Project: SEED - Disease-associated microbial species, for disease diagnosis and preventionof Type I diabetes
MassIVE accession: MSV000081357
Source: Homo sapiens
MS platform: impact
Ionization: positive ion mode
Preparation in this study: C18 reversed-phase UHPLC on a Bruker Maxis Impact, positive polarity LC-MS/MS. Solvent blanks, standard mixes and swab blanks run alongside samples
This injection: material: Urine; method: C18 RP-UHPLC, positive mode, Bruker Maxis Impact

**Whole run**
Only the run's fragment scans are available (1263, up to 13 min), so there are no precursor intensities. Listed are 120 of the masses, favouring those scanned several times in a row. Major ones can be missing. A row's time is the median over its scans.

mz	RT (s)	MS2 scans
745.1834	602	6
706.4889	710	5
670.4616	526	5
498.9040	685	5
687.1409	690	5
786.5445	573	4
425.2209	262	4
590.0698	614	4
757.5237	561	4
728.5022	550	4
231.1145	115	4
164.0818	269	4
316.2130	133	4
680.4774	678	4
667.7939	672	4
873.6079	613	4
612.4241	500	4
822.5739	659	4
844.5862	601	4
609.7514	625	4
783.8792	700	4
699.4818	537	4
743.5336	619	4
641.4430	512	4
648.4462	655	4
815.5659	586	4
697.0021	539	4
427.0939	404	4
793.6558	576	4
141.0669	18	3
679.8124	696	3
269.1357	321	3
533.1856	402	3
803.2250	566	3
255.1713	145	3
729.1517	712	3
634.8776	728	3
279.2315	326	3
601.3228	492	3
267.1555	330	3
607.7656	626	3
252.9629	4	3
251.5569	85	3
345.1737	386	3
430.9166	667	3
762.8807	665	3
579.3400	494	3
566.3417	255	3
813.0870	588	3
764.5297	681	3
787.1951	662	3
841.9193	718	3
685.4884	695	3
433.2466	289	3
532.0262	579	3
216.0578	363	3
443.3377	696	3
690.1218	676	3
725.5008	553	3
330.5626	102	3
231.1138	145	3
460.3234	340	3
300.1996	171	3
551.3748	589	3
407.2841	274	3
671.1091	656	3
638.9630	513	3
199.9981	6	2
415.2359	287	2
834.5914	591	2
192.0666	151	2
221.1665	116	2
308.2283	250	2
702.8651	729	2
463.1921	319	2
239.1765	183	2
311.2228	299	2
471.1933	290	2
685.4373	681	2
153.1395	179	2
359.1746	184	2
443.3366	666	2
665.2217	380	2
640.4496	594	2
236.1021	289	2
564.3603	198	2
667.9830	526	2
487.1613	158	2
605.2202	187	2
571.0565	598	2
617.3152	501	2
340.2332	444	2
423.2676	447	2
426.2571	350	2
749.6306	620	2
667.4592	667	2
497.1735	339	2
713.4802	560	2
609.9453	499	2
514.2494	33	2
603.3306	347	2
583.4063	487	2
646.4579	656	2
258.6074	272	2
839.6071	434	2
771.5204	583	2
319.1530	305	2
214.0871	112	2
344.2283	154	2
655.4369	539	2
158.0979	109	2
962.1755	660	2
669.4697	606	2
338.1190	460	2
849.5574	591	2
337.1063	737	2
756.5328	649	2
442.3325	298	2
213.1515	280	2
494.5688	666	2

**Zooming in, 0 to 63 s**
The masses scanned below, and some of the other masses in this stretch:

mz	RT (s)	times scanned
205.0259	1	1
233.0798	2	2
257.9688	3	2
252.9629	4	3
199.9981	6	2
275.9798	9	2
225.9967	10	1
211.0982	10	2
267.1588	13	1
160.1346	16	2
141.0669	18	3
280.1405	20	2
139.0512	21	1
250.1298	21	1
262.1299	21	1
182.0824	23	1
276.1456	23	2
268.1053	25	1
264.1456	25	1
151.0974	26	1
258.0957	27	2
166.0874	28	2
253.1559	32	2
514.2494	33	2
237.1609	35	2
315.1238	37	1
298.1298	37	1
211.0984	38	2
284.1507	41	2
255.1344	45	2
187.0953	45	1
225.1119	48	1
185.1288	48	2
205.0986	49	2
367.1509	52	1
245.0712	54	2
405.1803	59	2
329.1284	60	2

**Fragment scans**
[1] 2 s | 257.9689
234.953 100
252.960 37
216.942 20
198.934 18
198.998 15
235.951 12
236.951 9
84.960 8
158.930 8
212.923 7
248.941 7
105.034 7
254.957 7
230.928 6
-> Likely inorganic or metal-containing ion. Estimated probability 0.80.

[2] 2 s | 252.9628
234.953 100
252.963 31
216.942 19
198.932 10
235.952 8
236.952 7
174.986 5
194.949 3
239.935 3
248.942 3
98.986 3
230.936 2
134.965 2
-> Likely inorganic or metal-containing ion. Estimated probability 0.80.

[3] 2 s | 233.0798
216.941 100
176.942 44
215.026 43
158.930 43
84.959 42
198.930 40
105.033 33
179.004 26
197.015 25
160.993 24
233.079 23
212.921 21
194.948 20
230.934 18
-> Likely inorganic or metal-containing ion. A better scan would help confirm this. Estimated probability 0.78.

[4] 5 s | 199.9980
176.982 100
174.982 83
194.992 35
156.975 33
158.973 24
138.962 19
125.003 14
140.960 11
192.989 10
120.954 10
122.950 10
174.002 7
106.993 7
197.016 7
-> Likely inorganic or metal-containing ion. Estimated probability 0.80.

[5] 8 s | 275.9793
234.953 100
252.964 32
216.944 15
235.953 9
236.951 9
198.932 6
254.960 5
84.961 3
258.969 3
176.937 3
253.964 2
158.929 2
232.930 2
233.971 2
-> Likely inorganic or metal-containing ion. Estimated probability 0.80.

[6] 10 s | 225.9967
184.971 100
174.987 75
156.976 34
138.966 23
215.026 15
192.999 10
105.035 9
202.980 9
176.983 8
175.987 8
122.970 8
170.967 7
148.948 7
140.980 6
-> Likely inorganic or metal-containing ion. Estimated probability 0.80.

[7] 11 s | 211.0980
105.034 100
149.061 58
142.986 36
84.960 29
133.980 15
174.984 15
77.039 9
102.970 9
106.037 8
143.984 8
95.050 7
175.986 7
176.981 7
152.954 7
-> [M+H]+ of C11H14O4, probably 2-(2-Hydroxyethoxy)ethyl benzoate, O=C(OCCOCCO)c1ccccc1. Estimated probability 0.72.
Peak formulas, by exact mass: 77.039: C6H5+ phenyl; 95.050: C6H7O+ loss of C5H8O3; 105.034: C7H5O+ benzoyl; 149.061: C9H9O2+ (*CCOC(=O)c1ccccc1)
Possible structures for C11H14O4 [M+H]+ (probability): 2-(2-Hydroxyethoxy)ethyl benzoate, O=C(OCCOCCO)c1ccccc1 (0.72); something else (0.28)

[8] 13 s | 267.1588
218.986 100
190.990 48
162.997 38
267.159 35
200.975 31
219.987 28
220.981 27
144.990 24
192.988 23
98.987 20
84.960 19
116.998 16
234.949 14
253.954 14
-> Ion formula probably C13H24NaO4+. A better scan would help confirm this. Much of the strong signal is not assigned to this ion.

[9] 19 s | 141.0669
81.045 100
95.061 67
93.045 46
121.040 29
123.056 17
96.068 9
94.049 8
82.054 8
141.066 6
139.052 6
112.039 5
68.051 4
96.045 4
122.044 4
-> [M+H]+ of C6H8N2O2; best candidate, uncertain: imidazole propionate, O=C(O)CCc1c[nH]cn1. Estimated probability 0.68.
Peak formulas, by exact mass: 68.051: C4H6N+ loss of C2H3NO2; 81.045: C4H5N2+ loss of C2H4O2; 93.045: C5H5N2+ loss of CH4O2; 95.061: C5H7N2+ loss of CH2O2; 96.045: C5H6NO+ loss of CH3NO; 112.039: C5H6NO2+ loss of CH3N; 123.056: C6H7N2O+ loss of H2O; 141.066: C6H9N2O2+ (precursor)
Possible structures for C6H8N2O2 [M+H]+ (probability): imidazole propionate, O=C(O)CCc1c[nH]cn1 (0.68); something else (0.32)

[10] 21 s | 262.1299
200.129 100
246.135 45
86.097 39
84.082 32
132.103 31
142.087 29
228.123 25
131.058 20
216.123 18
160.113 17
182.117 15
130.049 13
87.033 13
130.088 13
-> Likely formula C11H19NO6 ([M+H]+, ion C11H20NO6+). A better scan would help confirm this. Estimated probability 0.73.
Peak formulas, by exact mass: 84.082: C5H10N+ loss of C6H10O6; 86.097: C5H12N+ loss of C6H8O6; 130.088: C6H12NO2+ loss of C5H8O4; 132.103: C6H14NO2+ loss of C5H6O4; 142.087: C7H12NO2+ loss of C4H8O4; 182.117: C10H16NO2+ loss of CH4O4; 200.129: C10H18NO3+ loss of CH2O3; 216.123: C10H18NO4+ loss of CH2O2

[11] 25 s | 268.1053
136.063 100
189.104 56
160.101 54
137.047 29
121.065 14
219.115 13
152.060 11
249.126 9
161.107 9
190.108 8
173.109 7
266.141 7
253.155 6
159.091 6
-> Likely formula C10H13N5O4 ([M+H]+, ion C10H14N5O4+). Estimated probability 0.81.
Peak formulas, by exact mass: 136.063: C5H6N5+ loss of C5H8O4; 137.047: C5H5N4O+ loss of C5H9NO3
Possible structures for C10H13N5O4 [M+H]+ (probability): Adenosine, Nc1ncnc2c1ncn2C1OC(CO)C(O)C1O (0.16); 2-(hydroxymethyl)-5-(2-imino-1H-purin-9-yl)oxolane-3,4-diol, N=c1nc2c(c[nH]1)ncn2C1OC(CO)C(O)C1O (0.03); something else (0.81)

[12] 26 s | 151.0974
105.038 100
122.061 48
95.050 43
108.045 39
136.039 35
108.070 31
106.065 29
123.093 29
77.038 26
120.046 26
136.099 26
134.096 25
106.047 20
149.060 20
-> The ion is C6H15O4+. A better scan would help confirm this.

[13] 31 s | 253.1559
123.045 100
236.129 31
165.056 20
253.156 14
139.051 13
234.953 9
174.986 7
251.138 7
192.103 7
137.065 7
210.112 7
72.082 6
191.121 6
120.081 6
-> Ion formula probably C13H21N2O3+. Estimated probability 0.53.
Peak formulas, by exact mass: 72.082: C4H10N+ loss of C9H11NO3; 120.081: C8H10N+ loss of C5H11NO3; 123.045: C7H7O2+ loss of C6H14N2O; 139.051: C6H7N2O2+ loss of C7H14O; 165.056: C9H9O3+ loss of C4H12N2; 192.103: C11H14NO2+ loss of C2H7NO; 210.112: C11H16NO3+ loss of C2H5N; 236.129: C13H18NO3+ loss of NH3; 253.156: C13H21N2O3+ (precursor)
Possible structures for C13H20N2O3 [M+H]+ (probability): N-(4-aminobutyl)-3-(3,4-dihydroxyphenyl)propanimidic acid, NCCCCNC(=O)CCc1ccc(O)c(O)c1 (0.15); something else (0.85)

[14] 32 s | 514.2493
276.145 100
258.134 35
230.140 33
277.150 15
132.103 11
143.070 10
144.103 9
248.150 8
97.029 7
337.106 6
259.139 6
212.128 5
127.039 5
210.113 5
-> Candidate ion formulas, none certain: C28H36NO8+, score 0.49; C21H40NO13+, score 0.47.

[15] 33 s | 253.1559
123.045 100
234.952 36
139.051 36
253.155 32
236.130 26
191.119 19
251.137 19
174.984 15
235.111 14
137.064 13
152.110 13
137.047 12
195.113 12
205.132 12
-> Ion formula probably C13H21N2O3+. Estimated probability 0.54.
Peak formulas, by exact mass: 123.045: C7H7O2+ loss of C6H14N2O; 139.051: C6H7N2O2+ loss of C7H14O; 191.119: C11H15N2O+ loss of C2H6O2; 195.113: C10H15N2O2+ loss of C3H6O; 236.130: C13H18NO3+ loss of NH3; 253.155: C13H21N2O3+ (precursor)
Possible structures for C13H20N2O3 [M+H]+ (probability): N-(4-aminobutyl)-3-(3,4-dihydroxyphenyl)propanimidic acid, NCCCCNC(=O)CCc1ccc(O)c(O)c1 (0.14); something else (0.86)

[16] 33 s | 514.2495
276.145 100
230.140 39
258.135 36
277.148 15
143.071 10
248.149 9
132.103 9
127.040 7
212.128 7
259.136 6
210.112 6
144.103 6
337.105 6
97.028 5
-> Candidate ion formulas, none certain: C21H40NO13+, score 0.67. If right, neutral C21H39NO13, [M+H]+. If C21H40NO13+: peaks explained: 276.145 C12H22NO6+, 259.136 C16H19O3+, 258.135 C12H20NO5+, 248.149 C11H22NO5+, 230.140 C11H20NO4+, 212.128 C11H18NO3+, 144.103 C7H14NO2+, 143.071 C7H11O3+, 132.103 C6H14NO2+, 127.040 C6H7O3+, 97.028 C5H5O2+.

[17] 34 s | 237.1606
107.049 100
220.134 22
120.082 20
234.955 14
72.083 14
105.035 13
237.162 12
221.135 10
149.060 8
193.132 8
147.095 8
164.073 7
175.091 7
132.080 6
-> Ion formula probably C13H21N2O2+. Estimated probability 0.57.
Peak formulas, by exact mass: 72.083: C4H10N+ loss of C9H11NO2; 105.035: C7H5O+ loss of C6H16N2O; 107.049: C7H7O+ loss of C6H14N2O; 120.082: C8H10N+ loss of C5H11NO2; 132.080: C9H10N+ loss of C4H11NO2; 149.060: C9H9O2+ loss of C4H12N2; 164.073: C9H10NO2+ loss of C4H11N; 220.134: C13H18NO2+ loss of NH3; 237.162: C13H21N2O2+ (precursor)
Possible structures for C13H20N2O2 [M+H]+ (probability): N-(4-aminobutyl)-3-(4-hydroxyphenyl)propanimidic acid, NCCCCNC(=O)CCc1ccc(O)cc1 (0.39); something else (0.61)

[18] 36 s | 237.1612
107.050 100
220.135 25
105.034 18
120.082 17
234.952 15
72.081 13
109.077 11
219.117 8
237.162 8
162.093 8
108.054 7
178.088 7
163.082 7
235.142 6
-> Ion formula probably C13H21N2O2+. Estimated probability 0.57.
Peak formulas, by exact mass: 72.081: C4H10N+ loss of C9H11NO2; 105.034: C7H5O+ loss of C6H16N2O; 107.050: C7H7O+ loss of C6H14N2O; 109.077: C6H9N2+ loss of C7H12O2; 120.082: C8H10N+ loss of C5H11NO2; 162.093: C10H12NO+ loss of C3H9NO; 178.088: C10H12NO2+ loss of C3H9N; 220.135: C13H18NO2+ loss of NH3; 237.162: C13H21N2O2+ (precursor)
Possible structures for C13H20N2O2 [M+H]+ (probability): N-(4-aminobutyl)-3-(4-hydroxyphenyl)propanimidic acid, NCCCCNC(=O)CCc1ccc(O)cc1 (0.14); something else (0.86)

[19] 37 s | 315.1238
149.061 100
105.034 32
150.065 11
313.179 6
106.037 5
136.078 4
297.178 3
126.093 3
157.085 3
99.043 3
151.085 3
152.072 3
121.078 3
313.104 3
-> [M+H]+ of C18H18O5, probably Diethylene glycol dibenzoate, O=C(OCCOCCOC(=O)c1ccccc1)c1ccccc1. A better scan would help confirm this. Estimated probability 0.85.
Peak formulas, by exact mass: 105.034: C7H5O+ benzoyl; 149.061: C9H9O2+ (*CCOC(=O)c1ccccc1)
Possible structures for C18H18O5 [M+H]+ (probability): Diethylene glycol dibenzoate, O=C(OCCOCCOC(=O)c1ccccc1)c1ccccc1 (0.85); something else (0.15)

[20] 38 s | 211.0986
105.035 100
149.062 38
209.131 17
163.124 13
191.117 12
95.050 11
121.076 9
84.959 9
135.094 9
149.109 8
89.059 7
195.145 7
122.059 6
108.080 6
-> Ion formula probably C11H15O4+. Estimated probability 0.68.
Peak formulas, by exact mass: 89.059: C4H9O2+ loss of C7H6O2; 95.050: C6H7O+ loss of C5H8O3; 105.035: C7H5O+ loss of C4H10O3; 149.062: C9H9O2+ loss of C2H6O2
Possible structures for C11H14O4 [M+H]+ (probability): 2-(2-Hydroxyethoxy)ethyl benzoate, O=C(OCCOCCO)c1ccccc1 (0.22); (2-hydroxy-3-methoxypropyl) benzoate, COCC(O)COC(=O)c1ccccc1 (0.11); something else (0.67)

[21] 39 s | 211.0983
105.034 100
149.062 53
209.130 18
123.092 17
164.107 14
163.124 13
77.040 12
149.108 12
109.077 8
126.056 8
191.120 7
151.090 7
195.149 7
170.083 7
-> Likely formula C11H14O4 ([M+H]+, ion C11H15O4+). Estimated probability 0.77.
Peak formulas, by exact mass: 77.040: C6H5+ loss of C5H10O4; 105.034: C7H5O+ loss of C4H10O3; 149.062: C9H9O2+ loss of C2H6O2
Possible structures for C11H14O4 [M+H]+ (probability): 2-(2-Hydroxyethoxy)ethyl benzoate, O=C(OCCOCCO)c1ccccc1 (0.32); 2-(methoxymethoxy)ethyl benzoate, COCOCCOC(=O)c1ccccc1 (0.04); something else (0.64)

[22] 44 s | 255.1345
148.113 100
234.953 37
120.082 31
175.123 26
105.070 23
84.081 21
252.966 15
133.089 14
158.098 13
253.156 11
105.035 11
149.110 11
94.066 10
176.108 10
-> Ion formula probably C12H19N2O4+. A better scan would help confirm this. Estimated probability 0.76.
Peak formulas, by exact mass: 84.081: C5H10N+ loss of C7H9NO4; 94.066: C6H8N+ loss of C6H11NO4; 105.035: C7H5O+ loss of C5H14N2O3; 105.070: C8H9+ loss of C4H10N2O4; 120.082: C8H10N+ loss of C4H9NO4; 148.113: C10H14N+ loss of C2H5NO4; 149.110: C9H13N2+ loss of C3H6O4; 158.098: C11H12N+; 175.123: C11H15N2+ loss of CH4O4; 176.108: C11H14NO+ loss of CH5NO3

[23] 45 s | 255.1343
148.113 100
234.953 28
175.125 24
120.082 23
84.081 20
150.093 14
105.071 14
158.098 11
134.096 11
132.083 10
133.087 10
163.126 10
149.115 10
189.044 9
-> Ion formula probably C12H19N2O4+. A better scan would help confirm this. Estimated probability 0.76.
Peak formulas, by exact mass: 84.081: C5H10N+ loss of C7H9NO4; 105.071: C8H9+ loss of C4H10N2O4; 120.082: C8H10N+ loss of C4H9NO4; 132.083: C9H10N+ loss of C3H9NO4; 133.087: C6H13O3+ loss of C6H6N2O; 134.096: C9H12N+ loss of C3H7NO4; 148.113: C10H14N+ loss of C2H5NO4; 150.093: C9H12NO+ loss of C3H7NO3; 158.098: C11H12N+; 163.126: C10H15N2+ loss of C2H4O4; 175.125: C11H15N2+ loss of CH4O4

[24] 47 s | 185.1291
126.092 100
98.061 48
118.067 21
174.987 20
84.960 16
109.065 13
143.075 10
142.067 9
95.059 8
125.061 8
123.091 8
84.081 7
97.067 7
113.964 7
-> Likely formula C9H16N2O2 ([M+H]+, ion C9H17N2O2+). Estimated probability 0.84.
Peak formulas, by exact mass: 84.081: C5H10N+ loss of C4H7NO2; 97.067: C6H9O+ loss of C3H8N2O; 98.061: C5H8NO+ loss of C4H9NO; 109.065: C7H9O+ loss of C2H8N2O; 118.067: C8H8N+; 123.091: C7H11N2+ loss of C2H6O2; 125.061: C7H9O2+ loss of C2H8N2; 126.092: C7H12NO+ loss of C2H5NO
Possible structures for C9H16N2O2 [M+H]+ (probability): N-[3-(2-oxopyrrolidin-1-yl)propyl]acetamide, CC(=O)NCCCN1CCCC1=O (0.45); something else (0.55)

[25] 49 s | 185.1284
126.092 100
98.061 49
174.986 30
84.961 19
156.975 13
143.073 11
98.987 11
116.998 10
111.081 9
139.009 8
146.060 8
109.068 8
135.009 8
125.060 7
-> [M+H]+ of C9H16N2O2; best candidate, uncertain: N-[3-(2-oxopyrrolidin-1-yl)propyl]acetamide, CC(=O)NCCCN1CCCC1=O. Estimated probability 0.67.
Peak formulas, by exact mass: 98.061: C5H8NO+ loss of C4H9NO; 111.081: C7H11O+ loss of C2H6N2O; 125.060: C7H9O2+ loss of C2H8N2; 126.092: C7H12NO+ loss of C2H5NO
Possible structures for C9H16N2O2 [M+H]+ (probability): N-[3-(2-oxopyrrolidin-1-yl)propyl]acetamide, CC(=O)NCCCN1CCCC1=O (0.67); something else (0.33)

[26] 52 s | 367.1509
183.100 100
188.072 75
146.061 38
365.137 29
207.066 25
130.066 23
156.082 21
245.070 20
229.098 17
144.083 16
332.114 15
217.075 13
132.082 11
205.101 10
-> Likely formula C17H22N2O7 ([M+H]+, ion C17H23N2O7+). Estimated probability 0.87.
Peak formulas, by exact mass: 130.066: C9H8N+; 132.082: C9H10N+; 144.083: C10H10N+; 146.061: C9H8NO+; 156.082: C11H10N+; 183.100: C5H15N2O5+ loss of C12H8O2; 188.072: C11H10NO2+ loss of C6H13NO5; 205.101: C16H13+; 207.066: C11H11O4+ loss of C6H12N2O3; 217.075: C15H9N2+; 229.098: C13H13N2O2+ loss of C4H10O5; 332.114: C17H18NO6+ loss of H2O + NH3

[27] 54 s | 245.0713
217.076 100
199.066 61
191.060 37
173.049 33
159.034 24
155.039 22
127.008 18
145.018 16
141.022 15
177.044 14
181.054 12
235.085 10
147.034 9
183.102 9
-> Losses from the precursor: CO to 217.076, CH2O2 to 199.066, CH2O2 + H2O to 181.054. Candidate ion formulas, none certain: C8H13N4O3S+, score 0.63. If right, neutral C8H12N4O3S, [M+H]+. If C8H13N4O3S+: peaks explained: 217.076 C7H13N4O2S+, 199.066 C7H11N4OS+, 191.060 C5H11N4O2S+, 181.054 C7H9N4S+, 177.044 C4H9N4O2S+, 173.049 C5H9N4OS+, 159.034 C4H7N4OS+, 155.039 C5H7N4S+, 141.022 C4H5N4S+.

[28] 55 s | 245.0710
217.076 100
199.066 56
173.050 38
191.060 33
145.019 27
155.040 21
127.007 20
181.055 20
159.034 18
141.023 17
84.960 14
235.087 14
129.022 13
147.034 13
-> Likely metal adduct ion. A better scan would help confirm this. Estimated probability 0.83.

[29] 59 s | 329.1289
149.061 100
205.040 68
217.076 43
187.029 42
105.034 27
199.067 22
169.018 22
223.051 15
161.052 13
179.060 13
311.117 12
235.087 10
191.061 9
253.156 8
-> Likely metal adduct ion. Estimated probability 0.60.

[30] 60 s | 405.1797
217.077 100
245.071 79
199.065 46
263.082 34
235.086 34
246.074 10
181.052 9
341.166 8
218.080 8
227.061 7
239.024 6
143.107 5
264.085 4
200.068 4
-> Candidate ion formulas, none certain: C19H25N4O6+, score 0.23.

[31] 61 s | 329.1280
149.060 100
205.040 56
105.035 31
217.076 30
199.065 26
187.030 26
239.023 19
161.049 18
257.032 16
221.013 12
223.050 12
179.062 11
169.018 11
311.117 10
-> Losses from the precursor: H2O to 311.117. Candidate ion formulas, none certain: C16H17N4O4+, score 0.16.

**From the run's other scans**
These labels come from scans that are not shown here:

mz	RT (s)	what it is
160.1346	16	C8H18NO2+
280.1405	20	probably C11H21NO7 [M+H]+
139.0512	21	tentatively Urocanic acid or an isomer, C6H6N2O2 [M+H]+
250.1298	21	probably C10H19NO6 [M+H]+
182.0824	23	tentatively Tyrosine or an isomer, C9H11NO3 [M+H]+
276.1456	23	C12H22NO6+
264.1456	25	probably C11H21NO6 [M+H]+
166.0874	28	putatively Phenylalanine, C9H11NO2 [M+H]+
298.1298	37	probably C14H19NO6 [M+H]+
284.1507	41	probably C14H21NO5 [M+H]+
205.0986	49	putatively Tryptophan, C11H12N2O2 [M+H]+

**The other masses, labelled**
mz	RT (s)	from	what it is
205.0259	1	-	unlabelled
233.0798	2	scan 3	probably an inorganic or metal-containing ion
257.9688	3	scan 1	probably an inorganic or metal-containing ion
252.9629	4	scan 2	probably an inorganic or metal-containing ion
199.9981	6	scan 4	probably an inorganic or metal-containing ion
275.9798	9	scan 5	probably an inorganic or metal-containing ion
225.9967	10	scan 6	probably an inorganic or metal-containing ion
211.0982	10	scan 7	likely 2-(2-Hydroxyethoxy)ethyl benzoate, C11H14O4 [M+H]+, usually a lab contaminant
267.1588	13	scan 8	tentatively C13H24NaO4+ (the spectrum may be mixed)
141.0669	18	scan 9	tentatively imidazole propionate, C6H8N2O2 [M+H]+
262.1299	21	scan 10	probably C11H19NO6 [M+H]+
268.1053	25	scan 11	probably C10H13N5O4 [M+H]+
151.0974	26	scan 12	probably C6H15O4+
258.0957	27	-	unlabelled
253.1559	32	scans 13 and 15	tentatively C13H21N2O3+
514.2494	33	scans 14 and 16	unlabelled
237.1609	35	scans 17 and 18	tentatively C13H21N2O2+
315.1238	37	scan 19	likely Diethylene glycol dibenzoate, C18H18O5 [M+H]+, usually a lab contaminant
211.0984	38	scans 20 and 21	probably C11H14O4 [M+H]+
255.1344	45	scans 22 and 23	tentatively C12H19N2O4+
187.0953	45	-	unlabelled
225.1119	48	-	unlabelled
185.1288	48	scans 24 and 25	tentatively N-[3-(2-oxopyrrolidin-1-yl)propyl]acetamide, C9H16N2O2 [M+H]+
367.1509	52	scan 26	probably C17H22N2O7 [M+H]+
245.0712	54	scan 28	probably a metal adduct ion
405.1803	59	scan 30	unlabelled
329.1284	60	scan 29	probably a metal adduct ion